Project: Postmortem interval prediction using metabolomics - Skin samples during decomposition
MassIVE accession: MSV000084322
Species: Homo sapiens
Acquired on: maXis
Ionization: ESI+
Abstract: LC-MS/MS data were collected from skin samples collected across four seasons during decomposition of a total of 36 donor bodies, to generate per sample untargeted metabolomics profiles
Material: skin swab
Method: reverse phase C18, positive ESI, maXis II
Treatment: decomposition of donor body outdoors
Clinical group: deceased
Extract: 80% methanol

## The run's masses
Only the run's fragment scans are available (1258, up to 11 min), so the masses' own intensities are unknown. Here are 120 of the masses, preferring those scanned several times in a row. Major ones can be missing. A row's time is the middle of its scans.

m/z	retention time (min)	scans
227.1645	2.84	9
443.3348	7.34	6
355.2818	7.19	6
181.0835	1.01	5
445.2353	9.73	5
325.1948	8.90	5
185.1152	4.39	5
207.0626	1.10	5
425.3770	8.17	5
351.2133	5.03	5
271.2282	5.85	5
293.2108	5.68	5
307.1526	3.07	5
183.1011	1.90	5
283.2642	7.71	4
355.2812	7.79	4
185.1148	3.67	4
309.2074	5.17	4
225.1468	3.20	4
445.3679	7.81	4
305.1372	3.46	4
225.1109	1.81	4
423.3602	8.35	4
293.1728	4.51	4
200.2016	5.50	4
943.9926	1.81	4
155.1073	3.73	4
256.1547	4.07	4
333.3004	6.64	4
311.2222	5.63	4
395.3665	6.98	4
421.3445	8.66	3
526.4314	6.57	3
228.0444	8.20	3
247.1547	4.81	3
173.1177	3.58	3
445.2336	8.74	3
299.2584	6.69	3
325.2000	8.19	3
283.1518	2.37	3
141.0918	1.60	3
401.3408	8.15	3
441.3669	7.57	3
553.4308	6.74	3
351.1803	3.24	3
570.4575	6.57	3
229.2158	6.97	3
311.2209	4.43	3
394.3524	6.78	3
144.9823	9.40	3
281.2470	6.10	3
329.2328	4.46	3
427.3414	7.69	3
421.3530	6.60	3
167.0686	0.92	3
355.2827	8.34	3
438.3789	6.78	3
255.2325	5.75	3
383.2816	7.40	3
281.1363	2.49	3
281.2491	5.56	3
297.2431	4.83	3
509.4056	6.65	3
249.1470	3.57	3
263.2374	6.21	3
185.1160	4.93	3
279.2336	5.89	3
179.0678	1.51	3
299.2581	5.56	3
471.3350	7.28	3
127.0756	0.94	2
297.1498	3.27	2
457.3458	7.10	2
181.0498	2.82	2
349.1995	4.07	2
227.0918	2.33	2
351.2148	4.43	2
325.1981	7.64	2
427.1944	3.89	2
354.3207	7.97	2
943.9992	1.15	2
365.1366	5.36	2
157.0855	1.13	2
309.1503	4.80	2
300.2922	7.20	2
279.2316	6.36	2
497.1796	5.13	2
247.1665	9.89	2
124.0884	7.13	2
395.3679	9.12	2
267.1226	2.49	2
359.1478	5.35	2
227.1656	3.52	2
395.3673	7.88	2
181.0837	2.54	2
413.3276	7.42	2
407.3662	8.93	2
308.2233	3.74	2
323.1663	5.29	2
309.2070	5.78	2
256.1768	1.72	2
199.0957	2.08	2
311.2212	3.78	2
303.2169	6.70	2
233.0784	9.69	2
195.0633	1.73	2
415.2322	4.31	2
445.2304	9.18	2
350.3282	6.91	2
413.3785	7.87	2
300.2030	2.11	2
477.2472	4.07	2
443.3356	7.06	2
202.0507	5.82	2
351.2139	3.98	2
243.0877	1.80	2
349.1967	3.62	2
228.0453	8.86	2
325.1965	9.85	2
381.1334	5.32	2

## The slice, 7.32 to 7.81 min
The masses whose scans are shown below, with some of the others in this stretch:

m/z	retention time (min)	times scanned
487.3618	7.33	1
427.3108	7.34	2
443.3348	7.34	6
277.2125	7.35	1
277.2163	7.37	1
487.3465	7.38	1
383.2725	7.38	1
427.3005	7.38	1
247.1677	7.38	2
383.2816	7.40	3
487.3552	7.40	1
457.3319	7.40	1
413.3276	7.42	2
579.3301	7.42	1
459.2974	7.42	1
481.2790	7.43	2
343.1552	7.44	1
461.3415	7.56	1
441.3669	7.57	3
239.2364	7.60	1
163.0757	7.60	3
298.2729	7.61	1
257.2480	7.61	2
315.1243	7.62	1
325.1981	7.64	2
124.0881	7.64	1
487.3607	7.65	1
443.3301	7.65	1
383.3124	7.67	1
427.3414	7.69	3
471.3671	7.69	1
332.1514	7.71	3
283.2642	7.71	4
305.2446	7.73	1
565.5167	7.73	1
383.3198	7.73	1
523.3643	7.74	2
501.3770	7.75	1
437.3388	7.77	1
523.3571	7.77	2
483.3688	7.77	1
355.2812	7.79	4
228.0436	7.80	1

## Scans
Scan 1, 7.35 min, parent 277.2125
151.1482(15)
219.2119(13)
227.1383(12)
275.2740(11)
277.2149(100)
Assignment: Best ion formula, uncertain: C18H29O2+. A better scan would help confirm this.
Peaks: m/z 151.1482 C11H19+ | m/z 219.2119 C16H27+ | m/z 277.2149 precursor

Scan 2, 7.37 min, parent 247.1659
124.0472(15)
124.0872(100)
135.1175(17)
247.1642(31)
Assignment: Best ion formula, uncertain: C12H19N6+. A better scan would help confirm this.
Peaks: m/z 124.0872 C6H10N3+ | m/z 247.1642 precursor

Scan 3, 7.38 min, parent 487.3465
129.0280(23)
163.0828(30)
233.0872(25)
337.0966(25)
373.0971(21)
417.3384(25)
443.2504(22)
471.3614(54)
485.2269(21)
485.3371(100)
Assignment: Ranked ion formulas (unconfirmed): C29H47N2O4+, score 0.10.

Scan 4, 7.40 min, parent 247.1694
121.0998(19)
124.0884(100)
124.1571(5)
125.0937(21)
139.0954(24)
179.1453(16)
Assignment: Best ion formula, uncertain: C16H23O2+. A better scan would help confirm this.
Peaks: m/z 121.0998 C9H13+

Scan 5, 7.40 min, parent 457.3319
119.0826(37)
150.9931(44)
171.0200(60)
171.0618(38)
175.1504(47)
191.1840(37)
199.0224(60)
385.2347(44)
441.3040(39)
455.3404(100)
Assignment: Best ion formula, uncertain: C27H46NaO4+. This ion alone may not settle the call.

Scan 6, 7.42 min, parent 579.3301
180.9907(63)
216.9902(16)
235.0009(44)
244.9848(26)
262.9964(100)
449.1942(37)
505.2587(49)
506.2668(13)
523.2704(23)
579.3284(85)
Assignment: Best ion formula, uncertain: C28H52O10P+.
Peaks: m/z 180.9907 C4H6O6P+ | m/z 216.9902 C7H6O6P+ | m/z 244.9848 C8H6O7P+ | m/z 449.1942 C20H34O9P+ | m/z 505.2587 C24H42O9P+ | m/z 523.2704 C24H44O10P+ | m/z 579.3284 precursor

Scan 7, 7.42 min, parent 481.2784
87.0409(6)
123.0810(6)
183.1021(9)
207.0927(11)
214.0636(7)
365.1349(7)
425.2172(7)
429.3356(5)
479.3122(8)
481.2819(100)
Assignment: Best ion formula, uncertain: C24H42NaO8+. This ion alone may not settle the call.

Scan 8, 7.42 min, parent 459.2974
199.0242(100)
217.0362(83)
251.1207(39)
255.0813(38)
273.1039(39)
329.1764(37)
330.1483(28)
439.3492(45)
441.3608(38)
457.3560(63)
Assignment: Best ion formula, uncertain: C24H43O8+. A better scan would help confirm this. Much of the strong signal is not assigned to this ion.

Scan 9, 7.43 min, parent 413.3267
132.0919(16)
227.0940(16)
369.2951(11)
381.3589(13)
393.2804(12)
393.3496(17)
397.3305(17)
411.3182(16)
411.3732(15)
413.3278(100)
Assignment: Best ion formula, uncertain: C22H46NaO5+. This ion alone may not settle the call.

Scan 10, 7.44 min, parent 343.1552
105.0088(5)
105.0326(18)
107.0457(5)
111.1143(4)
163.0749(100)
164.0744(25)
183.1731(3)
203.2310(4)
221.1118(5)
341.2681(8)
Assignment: Tentatively Di(propylene glycol) dibenzoate, CC(COCC(C)OC(=O)c1ccccc1)OC(=O)c1ccccc1 (C20H22O5, [M+H]+). A better scan would help confirm this.
Peaks: m/z 105.0326 C7H5O+ | m/z 163.0749 C10H11O2+
Ranked candidates for C20H22O5 [M+H]+: Di(propylene glycol) dibenzoate, CC(COCC(C)OC(=O)c1ccccc1)OC(=O)c1ccccc1 (0.50) | 2-(2-benzoyloxypropoxy)propyl benzoate, CC(COC(=O)c1ccccc1)OCC(C)OC(=O)c1ccccc1 (0.09) | 3-(3-benzoyloxypropoxy)propyl benzoate, O=C(OCCCOCCCOC(=O)c1ccccc1)c1ccccc1 (0.07) | none of these (0.34)

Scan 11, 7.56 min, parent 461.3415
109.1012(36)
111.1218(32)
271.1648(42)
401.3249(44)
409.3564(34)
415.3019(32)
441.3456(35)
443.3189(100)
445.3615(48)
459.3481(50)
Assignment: Losses from the precursor: C2H6O to 415.3019, C2H4O2 to 401.3249.

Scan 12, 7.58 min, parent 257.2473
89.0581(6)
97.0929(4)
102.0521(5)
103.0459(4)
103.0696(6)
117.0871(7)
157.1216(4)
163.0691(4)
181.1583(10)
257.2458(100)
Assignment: Best ion formula, uncertain: C16H33O2+.

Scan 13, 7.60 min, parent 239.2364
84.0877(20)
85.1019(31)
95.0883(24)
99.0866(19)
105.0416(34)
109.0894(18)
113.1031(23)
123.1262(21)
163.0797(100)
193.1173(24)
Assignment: Best ion formula, uncertain: C16H31O+. A better scan would help confirm this. Much of the strong signal is not assigned to this ion.

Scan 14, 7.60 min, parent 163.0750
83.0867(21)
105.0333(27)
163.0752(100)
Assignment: Ion formula C10H11O2+; adduct and structure open. A better scan would help confirm this.
Peaks: m/z 105.0333 C7H5O+ | m/z 163.0752 precursor
Ranked candidates: Allyl benzoate, C=CCOC(=O)c1ccccc1 as [M+H]+ (0.16) | Benzoylacetone, CC(=O)CC(=O)c1ccccc1 as [M+H]+ (0.14) | 3-hydroxypropyl benzoate, O=C(OCCCO)c1ccccc1 as [M+H-H2O]+ (0.04) | none of these (0.66)

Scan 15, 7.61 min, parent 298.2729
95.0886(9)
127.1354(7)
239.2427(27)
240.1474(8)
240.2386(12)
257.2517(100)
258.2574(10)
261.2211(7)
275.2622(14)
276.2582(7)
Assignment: Best ion formula, uncertain: C18H36NO2+. A better scan would help confirm this. Much of the strong signal is not assigned to this ion.

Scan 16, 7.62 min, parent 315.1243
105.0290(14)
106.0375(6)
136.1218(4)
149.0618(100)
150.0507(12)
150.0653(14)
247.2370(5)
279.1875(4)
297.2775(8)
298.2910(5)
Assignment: Best ion formula, uncertain: C18H19O5+. A better scan would help confirm this. Much of the strong signal is not assigned to this ion.

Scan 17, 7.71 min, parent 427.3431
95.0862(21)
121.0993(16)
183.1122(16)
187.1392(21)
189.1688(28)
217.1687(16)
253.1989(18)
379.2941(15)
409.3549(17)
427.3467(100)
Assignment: By mass alone: 95.0862 C7H11+.

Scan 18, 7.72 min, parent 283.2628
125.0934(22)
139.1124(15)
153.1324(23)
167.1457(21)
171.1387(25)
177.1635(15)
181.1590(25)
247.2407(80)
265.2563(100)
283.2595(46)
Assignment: Ion formula C18H35O2+; adduct and structure open.

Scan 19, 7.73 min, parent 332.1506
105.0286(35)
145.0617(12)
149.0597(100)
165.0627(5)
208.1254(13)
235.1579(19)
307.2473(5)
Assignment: Best ion formula, uncertain: C18H22NO5+. A better scan would help confirm this.
Peaks: m/z 149.0597 C9H9O2+

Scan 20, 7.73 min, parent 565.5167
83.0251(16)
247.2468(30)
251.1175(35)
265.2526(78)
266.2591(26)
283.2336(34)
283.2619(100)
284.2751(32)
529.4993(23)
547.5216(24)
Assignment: Best ion formula, uncertain: C36H69O4+. Much of the strong signal is not assigned to this ion.

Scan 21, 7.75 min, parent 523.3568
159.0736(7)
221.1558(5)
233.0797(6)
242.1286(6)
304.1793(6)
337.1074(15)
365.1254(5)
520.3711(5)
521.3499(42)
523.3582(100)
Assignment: Ion formula C28H52NaO7+; adduct and structure open. This ion alone may not settle the call.

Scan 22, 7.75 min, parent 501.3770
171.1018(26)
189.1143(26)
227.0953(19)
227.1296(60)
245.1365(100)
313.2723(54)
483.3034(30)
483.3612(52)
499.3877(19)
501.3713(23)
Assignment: Ion formula C28H53O7+; adduct and structure open. A better scan would help confirm this.

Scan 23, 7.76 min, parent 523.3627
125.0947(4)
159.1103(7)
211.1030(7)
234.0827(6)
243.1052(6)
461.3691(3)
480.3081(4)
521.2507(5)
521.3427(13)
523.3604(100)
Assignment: Ion formula C28H52NaO7+; adduct and structure open. This ion alone may not settle the call.

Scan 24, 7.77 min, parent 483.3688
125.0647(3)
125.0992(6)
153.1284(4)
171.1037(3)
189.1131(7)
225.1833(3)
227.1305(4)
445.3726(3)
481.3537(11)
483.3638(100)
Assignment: Not annotated.

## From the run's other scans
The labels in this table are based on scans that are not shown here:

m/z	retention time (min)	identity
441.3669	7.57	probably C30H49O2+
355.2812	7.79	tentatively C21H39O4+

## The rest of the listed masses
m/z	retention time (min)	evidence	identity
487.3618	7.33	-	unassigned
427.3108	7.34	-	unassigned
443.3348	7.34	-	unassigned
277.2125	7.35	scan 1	tentatively C18H29O2+
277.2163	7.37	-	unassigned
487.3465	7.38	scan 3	unassigned
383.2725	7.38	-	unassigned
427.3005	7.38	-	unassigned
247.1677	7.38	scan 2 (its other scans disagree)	tentatively C12H19N6+
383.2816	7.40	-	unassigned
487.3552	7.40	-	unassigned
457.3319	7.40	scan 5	tentatively C27H46NaO4+
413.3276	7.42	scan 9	tentatively C22H46NaO5+
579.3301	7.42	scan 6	tentatively C28H52O10P+
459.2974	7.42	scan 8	tentatively C24H43O8+ (the spectrum may be mixed)
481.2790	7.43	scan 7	tentatively C24H42NaO8+
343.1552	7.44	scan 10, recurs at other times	tentatively Di(propylene glycol) dibenzoate, C20H22O5 [M+H]+, usually a lab contaminant (perhaps background, or a peak's tail)
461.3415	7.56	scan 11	unassigned
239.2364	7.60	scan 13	tentatively C16H31O+ (the spectrum may be mixed)
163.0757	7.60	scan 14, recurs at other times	probably C10H11O2+ (perhaps background, or a peak's tail)
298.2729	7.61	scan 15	tentatively C18H36NO2+ (the spectrum may be mixed)
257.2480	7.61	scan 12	tentatively C16H33O2+
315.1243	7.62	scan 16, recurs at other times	tentatively C18H19O5+ (the spectrum may be mixed) (perhaps background, or a peak's tail)
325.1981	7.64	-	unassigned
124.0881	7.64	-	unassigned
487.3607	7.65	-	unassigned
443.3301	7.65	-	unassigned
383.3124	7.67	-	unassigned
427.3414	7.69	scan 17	unassigned
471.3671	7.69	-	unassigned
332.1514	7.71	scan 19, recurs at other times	tentatively C18H22NO5+ (perhaps background, or a peak's tail)
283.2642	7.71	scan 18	probably C18H35O2+
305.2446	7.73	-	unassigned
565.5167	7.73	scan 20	tentatively C36H69O4+ (the spectrum may be mixed)
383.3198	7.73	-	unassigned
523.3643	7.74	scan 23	probably C28H52NaO7+
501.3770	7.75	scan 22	probably C28H53O7+
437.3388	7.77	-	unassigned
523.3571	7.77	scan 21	probably C28H52NaO7+
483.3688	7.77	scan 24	unassigned
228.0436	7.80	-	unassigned